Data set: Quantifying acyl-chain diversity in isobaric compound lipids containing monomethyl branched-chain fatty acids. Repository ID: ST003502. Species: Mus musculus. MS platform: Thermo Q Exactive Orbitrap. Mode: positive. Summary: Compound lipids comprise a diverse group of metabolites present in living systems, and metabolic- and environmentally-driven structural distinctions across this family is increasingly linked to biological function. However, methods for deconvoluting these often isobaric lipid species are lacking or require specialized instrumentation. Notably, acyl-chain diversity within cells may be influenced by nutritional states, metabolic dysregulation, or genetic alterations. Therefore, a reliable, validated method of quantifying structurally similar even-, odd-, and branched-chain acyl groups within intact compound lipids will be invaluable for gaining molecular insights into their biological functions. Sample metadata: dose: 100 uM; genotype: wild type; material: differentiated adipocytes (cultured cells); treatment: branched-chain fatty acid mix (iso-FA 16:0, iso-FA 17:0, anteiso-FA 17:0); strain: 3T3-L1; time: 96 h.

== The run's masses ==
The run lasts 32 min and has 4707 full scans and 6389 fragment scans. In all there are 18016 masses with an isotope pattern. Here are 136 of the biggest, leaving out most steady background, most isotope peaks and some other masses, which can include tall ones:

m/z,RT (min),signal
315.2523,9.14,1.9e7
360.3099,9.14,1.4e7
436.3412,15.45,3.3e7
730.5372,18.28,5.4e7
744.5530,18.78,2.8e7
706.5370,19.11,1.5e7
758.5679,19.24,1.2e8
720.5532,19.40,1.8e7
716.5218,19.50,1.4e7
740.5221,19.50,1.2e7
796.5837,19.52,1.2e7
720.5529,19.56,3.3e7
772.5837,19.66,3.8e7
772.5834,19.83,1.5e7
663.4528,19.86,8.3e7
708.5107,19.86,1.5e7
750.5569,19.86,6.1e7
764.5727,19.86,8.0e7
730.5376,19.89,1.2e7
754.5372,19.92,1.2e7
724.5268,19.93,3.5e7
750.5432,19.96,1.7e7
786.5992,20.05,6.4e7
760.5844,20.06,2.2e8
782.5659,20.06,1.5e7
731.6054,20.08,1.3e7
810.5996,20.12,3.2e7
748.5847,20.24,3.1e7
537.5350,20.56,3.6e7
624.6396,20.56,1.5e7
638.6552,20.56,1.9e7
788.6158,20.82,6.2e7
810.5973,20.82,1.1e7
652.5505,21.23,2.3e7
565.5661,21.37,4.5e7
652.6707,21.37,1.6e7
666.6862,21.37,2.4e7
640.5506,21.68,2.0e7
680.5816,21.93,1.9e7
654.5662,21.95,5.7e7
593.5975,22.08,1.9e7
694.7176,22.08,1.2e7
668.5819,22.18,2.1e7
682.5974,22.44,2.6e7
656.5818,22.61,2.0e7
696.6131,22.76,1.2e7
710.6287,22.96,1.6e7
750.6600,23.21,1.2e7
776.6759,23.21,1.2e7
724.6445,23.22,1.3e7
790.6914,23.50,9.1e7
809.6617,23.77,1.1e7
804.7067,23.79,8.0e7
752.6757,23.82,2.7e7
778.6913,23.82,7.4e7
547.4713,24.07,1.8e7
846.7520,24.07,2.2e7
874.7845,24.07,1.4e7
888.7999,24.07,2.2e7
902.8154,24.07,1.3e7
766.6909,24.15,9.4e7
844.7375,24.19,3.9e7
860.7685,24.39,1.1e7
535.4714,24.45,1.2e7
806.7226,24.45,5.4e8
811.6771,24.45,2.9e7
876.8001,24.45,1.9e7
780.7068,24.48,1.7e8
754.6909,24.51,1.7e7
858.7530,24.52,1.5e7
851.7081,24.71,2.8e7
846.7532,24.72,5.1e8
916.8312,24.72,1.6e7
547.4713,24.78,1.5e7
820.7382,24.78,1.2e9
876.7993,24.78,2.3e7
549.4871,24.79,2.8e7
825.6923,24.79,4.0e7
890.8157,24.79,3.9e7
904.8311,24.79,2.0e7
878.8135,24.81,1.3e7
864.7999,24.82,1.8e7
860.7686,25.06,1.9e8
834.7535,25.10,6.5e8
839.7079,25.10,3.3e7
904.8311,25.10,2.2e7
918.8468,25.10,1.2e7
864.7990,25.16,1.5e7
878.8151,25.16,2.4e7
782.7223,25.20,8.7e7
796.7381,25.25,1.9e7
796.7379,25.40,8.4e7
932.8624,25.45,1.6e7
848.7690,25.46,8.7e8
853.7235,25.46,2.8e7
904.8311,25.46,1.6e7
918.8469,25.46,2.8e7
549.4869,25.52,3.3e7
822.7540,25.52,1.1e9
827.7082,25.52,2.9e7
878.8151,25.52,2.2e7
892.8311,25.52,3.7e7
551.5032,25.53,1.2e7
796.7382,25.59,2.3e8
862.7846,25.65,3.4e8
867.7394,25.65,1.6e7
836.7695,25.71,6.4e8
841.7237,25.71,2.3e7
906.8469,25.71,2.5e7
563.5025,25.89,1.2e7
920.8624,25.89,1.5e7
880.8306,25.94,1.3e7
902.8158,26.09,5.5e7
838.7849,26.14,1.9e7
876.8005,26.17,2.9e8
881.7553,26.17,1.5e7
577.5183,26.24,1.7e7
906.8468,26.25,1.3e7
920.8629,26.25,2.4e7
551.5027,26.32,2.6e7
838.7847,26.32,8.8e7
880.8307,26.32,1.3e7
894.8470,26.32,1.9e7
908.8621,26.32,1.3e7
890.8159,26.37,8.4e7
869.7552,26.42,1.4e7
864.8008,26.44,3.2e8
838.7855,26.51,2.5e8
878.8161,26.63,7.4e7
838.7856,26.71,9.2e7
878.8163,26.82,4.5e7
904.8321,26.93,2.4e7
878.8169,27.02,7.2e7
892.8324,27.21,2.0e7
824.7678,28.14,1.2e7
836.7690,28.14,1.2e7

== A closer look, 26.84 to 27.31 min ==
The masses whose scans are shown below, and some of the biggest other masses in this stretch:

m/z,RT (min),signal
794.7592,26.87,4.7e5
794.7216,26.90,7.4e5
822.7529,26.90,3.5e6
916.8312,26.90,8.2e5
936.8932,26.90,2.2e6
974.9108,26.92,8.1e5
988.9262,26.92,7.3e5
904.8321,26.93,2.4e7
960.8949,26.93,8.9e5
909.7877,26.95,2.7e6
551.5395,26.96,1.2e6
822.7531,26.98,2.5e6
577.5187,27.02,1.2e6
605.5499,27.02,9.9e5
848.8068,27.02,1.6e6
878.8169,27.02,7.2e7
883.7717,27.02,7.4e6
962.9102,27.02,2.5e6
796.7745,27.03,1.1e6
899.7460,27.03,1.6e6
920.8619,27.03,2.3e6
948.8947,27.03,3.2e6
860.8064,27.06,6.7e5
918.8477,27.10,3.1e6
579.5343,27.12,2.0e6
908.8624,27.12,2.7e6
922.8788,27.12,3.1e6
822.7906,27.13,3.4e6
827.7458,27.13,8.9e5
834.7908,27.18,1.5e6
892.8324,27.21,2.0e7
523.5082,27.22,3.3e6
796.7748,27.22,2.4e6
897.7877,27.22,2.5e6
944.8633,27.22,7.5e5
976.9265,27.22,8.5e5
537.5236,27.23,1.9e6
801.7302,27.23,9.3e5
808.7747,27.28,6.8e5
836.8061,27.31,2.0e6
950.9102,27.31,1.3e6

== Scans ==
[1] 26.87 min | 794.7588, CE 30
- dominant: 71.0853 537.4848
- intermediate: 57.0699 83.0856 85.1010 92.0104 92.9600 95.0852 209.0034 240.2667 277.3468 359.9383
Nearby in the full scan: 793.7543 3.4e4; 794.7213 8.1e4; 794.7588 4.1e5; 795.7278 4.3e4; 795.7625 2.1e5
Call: Ion C50H100NO5+, likely [M+NH4]+ of C50H96O5; structure open. Estimated probability 0.95. Class: Glycerolipids.
Fragment ions:
57.0699: C4H9+
71.0853: C5H11+
83.0856: C6H11+
85.1010: C6H13+
95.0852: C7H11+
537.4848: C34H65O4+

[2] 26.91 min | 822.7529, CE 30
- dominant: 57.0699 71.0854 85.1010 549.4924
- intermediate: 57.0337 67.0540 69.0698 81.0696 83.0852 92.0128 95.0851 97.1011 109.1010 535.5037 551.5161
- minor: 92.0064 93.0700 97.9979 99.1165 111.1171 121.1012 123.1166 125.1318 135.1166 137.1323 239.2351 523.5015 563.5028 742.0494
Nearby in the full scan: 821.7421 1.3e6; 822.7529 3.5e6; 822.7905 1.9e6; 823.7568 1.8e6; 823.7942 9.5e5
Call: Tentative composition C51H100NO6+.
Fragment ions:
57.0337: C3H5O+
57.0699: C4H9+
67.0540: C5H7+
69.0698: C5H9+
71.0854: C5H11+
81.0696: C6H9+
83.0852: C6H11+
85.1010: C6H13+
93.0700: C7H9+
95.0851: C7H11+
97.1011: C7H13+
99.1165: C7H15+
109.1010: C8H13+
111.1171: C8H15+
121.1012: C9H13+
123.1166: C9H15+
125.1318: C9H17+
135.1166: C10H15+
137.1323: C10H17+
563.5028: C36H67O4+

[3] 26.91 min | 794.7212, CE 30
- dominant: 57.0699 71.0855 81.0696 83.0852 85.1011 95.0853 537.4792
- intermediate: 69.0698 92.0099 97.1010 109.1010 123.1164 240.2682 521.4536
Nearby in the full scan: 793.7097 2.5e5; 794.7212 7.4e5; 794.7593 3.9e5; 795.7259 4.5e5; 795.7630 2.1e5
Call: Ion formula C49H96NO6+; adduct and structure open. Estimated probability 1.00. Class: Glycerolipids.
Fragment ions:
57.0699: C4H9+
69.0698: C5H9+
71.0855: C5H11+
81.0696: C6H9+
83.0852: C6H11+
85.1011: C6H13+
95.0853: C7H11+
97.1010: C7H13+
109.1010: C8H13+
123.1164: C9H15+
240.2682: C16H34N+
521.4536: C33H61O4+

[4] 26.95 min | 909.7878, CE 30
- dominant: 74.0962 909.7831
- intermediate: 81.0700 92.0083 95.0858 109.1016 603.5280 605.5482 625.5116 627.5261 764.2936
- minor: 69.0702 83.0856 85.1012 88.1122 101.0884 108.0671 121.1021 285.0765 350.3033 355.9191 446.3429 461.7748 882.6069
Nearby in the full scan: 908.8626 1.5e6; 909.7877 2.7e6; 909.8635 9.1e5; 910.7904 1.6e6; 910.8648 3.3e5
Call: Ion formula C57H106NaO6+; adduct and structure open. Another ion of the same compound would help confirm this.

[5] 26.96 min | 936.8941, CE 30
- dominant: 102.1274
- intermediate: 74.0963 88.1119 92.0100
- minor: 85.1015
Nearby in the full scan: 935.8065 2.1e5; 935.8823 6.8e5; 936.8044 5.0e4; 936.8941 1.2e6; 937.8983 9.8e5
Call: Ion formula C59H118NO6+; adduct and structure open. Estimated probability 0.99. Class: Glycerolipids.
Fragment ions:
85.1015: C6H13+

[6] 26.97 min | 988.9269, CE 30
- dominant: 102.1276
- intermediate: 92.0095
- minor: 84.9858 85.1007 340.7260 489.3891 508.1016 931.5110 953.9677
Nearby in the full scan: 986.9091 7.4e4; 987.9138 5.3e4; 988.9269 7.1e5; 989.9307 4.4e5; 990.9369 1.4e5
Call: Tentative composition C63H122NO6+. Estimated probability 0.88.
Fragment ions:
85.1007: C6H13+

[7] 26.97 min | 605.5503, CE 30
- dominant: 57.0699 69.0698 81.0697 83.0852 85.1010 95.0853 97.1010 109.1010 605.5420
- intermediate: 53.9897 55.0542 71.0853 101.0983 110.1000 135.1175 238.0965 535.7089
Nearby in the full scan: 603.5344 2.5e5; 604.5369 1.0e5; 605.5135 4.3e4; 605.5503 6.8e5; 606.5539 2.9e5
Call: Candidate ion formulas, none certain: C39H73O4+, score 0.82. Assuming C39H73O4+: assigned ions: 109.1010 C8H13+, 97.1010 C7H13+, 95.0853 C7H11+, 85.1010 C6H13+, 83.0852 C6H11+, 81.0697 C6H9+, 71.0853 C5H11+, 69.0698 C5H9+, 57.0699 C4H9+, 55.0542 C4H7+. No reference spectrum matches.

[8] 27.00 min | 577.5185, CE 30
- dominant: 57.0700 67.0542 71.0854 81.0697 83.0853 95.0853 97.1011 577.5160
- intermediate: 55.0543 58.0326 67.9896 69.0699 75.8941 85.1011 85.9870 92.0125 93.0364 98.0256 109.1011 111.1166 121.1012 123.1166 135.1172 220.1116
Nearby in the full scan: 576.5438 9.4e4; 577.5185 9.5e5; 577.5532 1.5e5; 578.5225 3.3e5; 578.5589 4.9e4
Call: Ion formula C37H69O4+; adduct and structure open. Estimated probability 1.00.
Fragment ions:
55.0543: C4H7+
57.0700: C4H9+
67.0542: C5H7+
67.9896: C3O2+•
69.0699: C5H9+
71.0854: C5H11+
81.0697: C6H9+
83.0853: C6H11+
85.1011: C6H13+
95.0853: C7H11+
97.1011: C7H13+
109.1011: C8H13+
111.1166: C8H15+
121.1012: C9H13+
123.1166: C9H15+
135.1172: C10H15+
577.5160: C37H69O4+ (precursor)

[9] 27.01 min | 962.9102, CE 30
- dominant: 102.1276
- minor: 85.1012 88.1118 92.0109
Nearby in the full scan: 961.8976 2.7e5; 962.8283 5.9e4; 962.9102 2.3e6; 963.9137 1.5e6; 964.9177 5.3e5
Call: Tentative composition C61H120NO6+. Estimated probability 0.85.
Fragment ions:
85.1012: C6H13+

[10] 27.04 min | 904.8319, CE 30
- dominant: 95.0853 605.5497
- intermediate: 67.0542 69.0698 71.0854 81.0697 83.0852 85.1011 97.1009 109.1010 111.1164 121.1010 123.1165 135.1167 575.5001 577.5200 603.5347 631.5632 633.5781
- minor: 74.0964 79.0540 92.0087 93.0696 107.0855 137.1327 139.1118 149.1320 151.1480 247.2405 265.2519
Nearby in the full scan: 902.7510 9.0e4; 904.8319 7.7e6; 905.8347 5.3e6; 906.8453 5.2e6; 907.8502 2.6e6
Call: Lipid: TG 54:2 (C57H106O6, [M+NH4]+).
Fragment ions:
67.0542: C5H7+
69.0698: C5H9+
71.0854: C5H11+
74.0964: C4H12N+
79.0540: C6H7+
81.0697: C6H9+
83.0852: C6H11+
85.1011: C6H13+
93.0696: C7H9+
95.0853: C7H11+
97.1009: C7H13+
107.0855: C8H11+
109.1010: C8H13+
111.1164: C8H15+
121.1010: C9H13+
123.1165: C9H15+
135.1167: C10H15+
137.1327: C10H17+
139.1118: C9H15O+
149.1320: C11H17+
151.1480: C11H19+
247.2405: C18H31+
265.2519: C18H33O+
603.5347: C39H71O4+
605.5497: C39H73O4+
631.5632: C41H75O4+

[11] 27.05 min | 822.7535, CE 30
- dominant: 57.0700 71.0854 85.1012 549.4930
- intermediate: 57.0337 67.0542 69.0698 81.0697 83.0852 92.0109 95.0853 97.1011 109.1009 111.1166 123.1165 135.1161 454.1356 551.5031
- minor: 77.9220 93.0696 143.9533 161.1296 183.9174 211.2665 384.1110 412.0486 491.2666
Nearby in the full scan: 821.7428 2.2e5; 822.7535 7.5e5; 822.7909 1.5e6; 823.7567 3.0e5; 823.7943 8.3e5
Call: Tentative composition C51H100NO6+.
Fragment ions:
57.0337: C3H5O+
57.0700: C4H9+
67.0542: C5H7+
69.0698: C5H9+
71.0854: C5H11+
81.0697: C6H9+
83.0852: C6H11+
85.1012: C6H13+
93.0696: C7H9+
95.0853: C7H11+
97.1011: C7H13+
109.1009: C8H13+
111.1166: C8H15+
123.1165: C9H15+
135.1161: C10H15+
551.5031: C35H67O4+

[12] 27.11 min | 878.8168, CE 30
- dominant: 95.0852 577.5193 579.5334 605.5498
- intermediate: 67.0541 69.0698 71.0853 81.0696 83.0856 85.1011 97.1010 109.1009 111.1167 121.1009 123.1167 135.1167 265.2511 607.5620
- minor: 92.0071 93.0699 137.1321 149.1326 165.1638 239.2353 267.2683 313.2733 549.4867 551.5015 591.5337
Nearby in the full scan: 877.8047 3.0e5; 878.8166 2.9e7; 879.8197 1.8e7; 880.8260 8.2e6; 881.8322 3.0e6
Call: Lipid: TG 52:1 (C55H104O6, [M+NH4]+).
Fragment ions:
67.0541: C5H7+
69.0698: C5H9+
71.0853: C5H11+
81.0696: C6H9+
83.0856: C6H11+
85.1011: C6H13+
93.0699: C7H9+
95.0852: C7H11+
97.1010: C7H13+
109.1009: C8H13+
111.1167: C8H15+
121.1009: C9H13+
123.1167: C9H15+
135.1167: C10H15+
137.1321: C10H17+
149.1326: C11H17+
165.1638: C12H21+
265.2511: C18H33O+
267.2683: C18H35O+
313.2733: C19H37O3+
549.4867: C35H65O4+
551.5015: C35H67O4+
577.5193: C37H69O4+
579.5334: C37H71O4+
591.5337: C38H71O4+
605.5498: C39H73O4+

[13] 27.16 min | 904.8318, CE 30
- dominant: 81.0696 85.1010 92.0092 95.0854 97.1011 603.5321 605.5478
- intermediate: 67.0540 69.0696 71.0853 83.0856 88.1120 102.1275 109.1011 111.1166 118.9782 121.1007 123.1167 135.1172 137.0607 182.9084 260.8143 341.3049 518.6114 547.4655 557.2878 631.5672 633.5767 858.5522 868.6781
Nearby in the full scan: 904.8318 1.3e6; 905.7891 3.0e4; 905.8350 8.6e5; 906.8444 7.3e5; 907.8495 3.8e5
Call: Ion formula C57H110NO6+; adduct and structure open. Estimated probability 1.00. Class: Glycerolipids.
Fragment ions:
67.0540: C5H7+
69.0696: C5H9+
71.0853: C5H11+
81.0696: C6H9+
83.0856: C6H11+
85.1010: C6H13+
95.0854: C7H11+
97.1011: C7H13+
109.1011: C8H13+
111.1166: C8H15+
121.1007: C9H13+
123.1167: C9H15+
135.1172: C10H15+
341.3049: C21H41O3+
603.5321: C39H71O4+
605.5478: C39H73O4+

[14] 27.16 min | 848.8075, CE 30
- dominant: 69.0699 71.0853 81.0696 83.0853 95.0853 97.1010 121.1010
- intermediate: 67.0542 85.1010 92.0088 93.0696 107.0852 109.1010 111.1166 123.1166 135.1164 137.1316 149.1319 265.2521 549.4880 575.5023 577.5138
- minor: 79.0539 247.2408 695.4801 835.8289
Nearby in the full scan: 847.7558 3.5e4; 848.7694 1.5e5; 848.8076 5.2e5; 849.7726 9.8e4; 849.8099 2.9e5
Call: Tentative composition C54H106NO5+. Another ion of the same compound would help confirm this. Estimated probability 0.70.
Fragment ions:
67.0542: C5H7+
69.0699: C5H9+
71.0853: C5H11+
79.0539: C6H7+
81.0696: C6H9+
83.0853: C6H11+
85.1010: C6H13+
93.0696: C7H9+
95.0853: C7H11+
97.1010: C7H13+
107.0852: C8H11+
109.1010: C8H13+
111.1166: C8H15+
121.1010: C9H13+
123.1166: C9H15+
135.1164: C10H15+
137.1316: C10H17+
149.1319: C11H17+
247.2408: C18H31+
265.2521: C18H33O+
549.4880: C35H65O4+

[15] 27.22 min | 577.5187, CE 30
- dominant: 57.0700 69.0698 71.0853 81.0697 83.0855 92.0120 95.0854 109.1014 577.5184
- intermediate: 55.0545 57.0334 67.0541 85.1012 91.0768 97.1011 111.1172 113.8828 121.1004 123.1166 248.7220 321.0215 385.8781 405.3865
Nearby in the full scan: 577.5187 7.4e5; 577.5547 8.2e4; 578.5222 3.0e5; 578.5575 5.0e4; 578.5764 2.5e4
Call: Ion formula C37H69O4+; adduct and structure open. Estimated probability 1.00. Class: Glycerolipids.
Fragment ions:
55.0545: C4H7+
57.0334: C3H5O+
57.0700: C4H9+
67.0541: C5H7+
69.0698: C5H9+
71.0853: C5H11+
81.0697: C6H9+
83.0855: C6H11+
85.1012: C6H13+
95.0854: C7H11+
97.1011: C7H13+
109.1014: C8H13+
111.1172: C8H15+
121.1004: C9H13+
123.1166: C9H15+
577.5184: C37H69O4+ (precursor)

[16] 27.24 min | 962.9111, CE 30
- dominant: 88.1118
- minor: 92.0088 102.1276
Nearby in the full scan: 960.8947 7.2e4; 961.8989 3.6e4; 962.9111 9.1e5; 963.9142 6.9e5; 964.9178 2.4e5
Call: Ion formula C61H120NO6+; adduct and structure open. Estimated probability 0.93. Class: Glycerolipids. A better scan would help confirm this.

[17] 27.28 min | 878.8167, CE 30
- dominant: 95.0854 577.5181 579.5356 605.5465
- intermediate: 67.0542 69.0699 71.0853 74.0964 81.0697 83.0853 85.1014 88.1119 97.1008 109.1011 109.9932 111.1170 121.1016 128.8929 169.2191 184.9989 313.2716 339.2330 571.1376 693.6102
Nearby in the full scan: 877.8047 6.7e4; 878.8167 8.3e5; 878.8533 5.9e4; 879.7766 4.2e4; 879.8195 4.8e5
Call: Ion formula C55H108NO6+; adduct and structure open. Estimated probability 1.00. Class: Glycerolipids.
Fragment ions:
67.0542: C5H7+
69.0699: C5H9+
71.0853: C5H11+
81.0697: C6H9+
83.0853: C6H11+
85.1014: C6H13+
95.0854: C7H11+
97.1008: C7H13+
109.1011: C8H13+
111.1170: C8H15+
121.1016: C9H13+
577.5181: C37H69O4+

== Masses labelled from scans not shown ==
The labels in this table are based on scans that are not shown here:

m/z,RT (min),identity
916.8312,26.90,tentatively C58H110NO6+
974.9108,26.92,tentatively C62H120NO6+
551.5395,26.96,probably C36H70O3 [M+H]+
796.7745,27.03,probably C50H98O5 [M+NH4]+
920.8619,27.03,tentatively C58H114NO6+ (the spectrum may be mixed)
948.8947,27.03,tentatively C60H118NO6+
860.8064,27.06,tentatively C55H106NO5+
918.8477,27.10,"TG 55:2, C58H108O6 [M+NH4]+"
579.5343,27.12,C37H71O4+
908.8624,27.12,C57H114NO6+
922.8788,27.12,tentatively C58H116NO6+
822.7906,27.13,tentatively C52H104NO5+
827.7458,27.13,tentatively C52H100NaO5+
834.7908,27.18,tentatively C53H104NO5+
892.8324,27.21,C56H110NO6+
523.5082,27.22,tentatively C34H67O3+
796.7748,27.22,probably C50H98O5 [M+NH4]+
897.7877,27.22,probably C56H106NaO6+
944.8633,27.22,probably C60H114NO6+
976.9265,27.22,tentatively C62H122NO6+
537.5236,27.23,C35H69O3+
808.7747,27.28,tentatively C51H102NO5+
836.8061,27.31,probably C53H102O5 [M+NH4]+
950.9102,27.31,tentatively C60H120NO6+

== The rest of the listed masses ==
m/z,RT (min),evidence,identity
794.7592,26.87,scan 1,probably C50H96O5 [M+NH4]+
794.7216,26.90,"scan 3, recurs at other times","C49H96NO6+ (perhaps background, or a peak's tail)"
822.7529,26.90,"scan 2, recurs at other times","tentatively C51H100NO6+ (perhaps background, or a peak's tail)"
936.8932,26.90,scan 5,C59H118NO6+
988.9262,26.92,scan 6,tentatively C63H122NO6+
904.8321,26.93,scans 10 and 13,"TG 54:2, C57H106O6 [M+NH4]+"
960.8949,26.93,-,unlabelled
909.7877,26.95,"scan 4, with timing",probably [M+Na]+ of the molecule that gives 904.8321 (TG 54:2)
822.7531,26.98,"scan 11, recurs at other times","tentatively C51H100NO6+ (perhaps background, or a peak's tail)"
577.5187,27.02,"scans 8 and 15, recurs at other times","C37H69O4+ (perhaps background, or a peak's tail)"
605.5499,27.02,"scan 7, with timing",probably an in-source fragment of the molecule that gives 878.8169 (TG 52:1)
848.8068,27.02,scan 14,tentatively C54H106NO5+
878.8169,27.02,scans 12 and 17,"TG 52:1, C55H104O6 [M+NH4]+"
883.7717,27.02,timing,probably [M+Na]+ of the molecule that gives 878.8169 (TG 52:1)
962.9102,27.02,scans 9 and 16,tentatively C61H120NO6+
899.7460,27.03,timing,probably [M+K]+ of the molecule that gives 878.8169 (TG 52:1)
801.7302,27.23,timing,probably [M+Na]+ of the molecule that gives 796.7748 (C50H98O5)

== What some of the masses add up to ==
- At 26.93 min, 2 masses probably come from one molecule, TG 54:2 (C57H106O6): 904.8321 [M+NH4]+ and 909.7877 [M+Na]+.
- At 27.02 min, 4 masses probably come from one molecule, TG 52:1 (C55H104O6): 878.8169 [M+NH4]+, 883.7717 [M+Na]+, 899.7460 [M+K]+ and 605.5499 fragment.
- At 27.22 min, 2 masses probably come from one molecule, C50H98O5: 796.7748 [M+NH4]+ and 801.7302 [M+Na]+.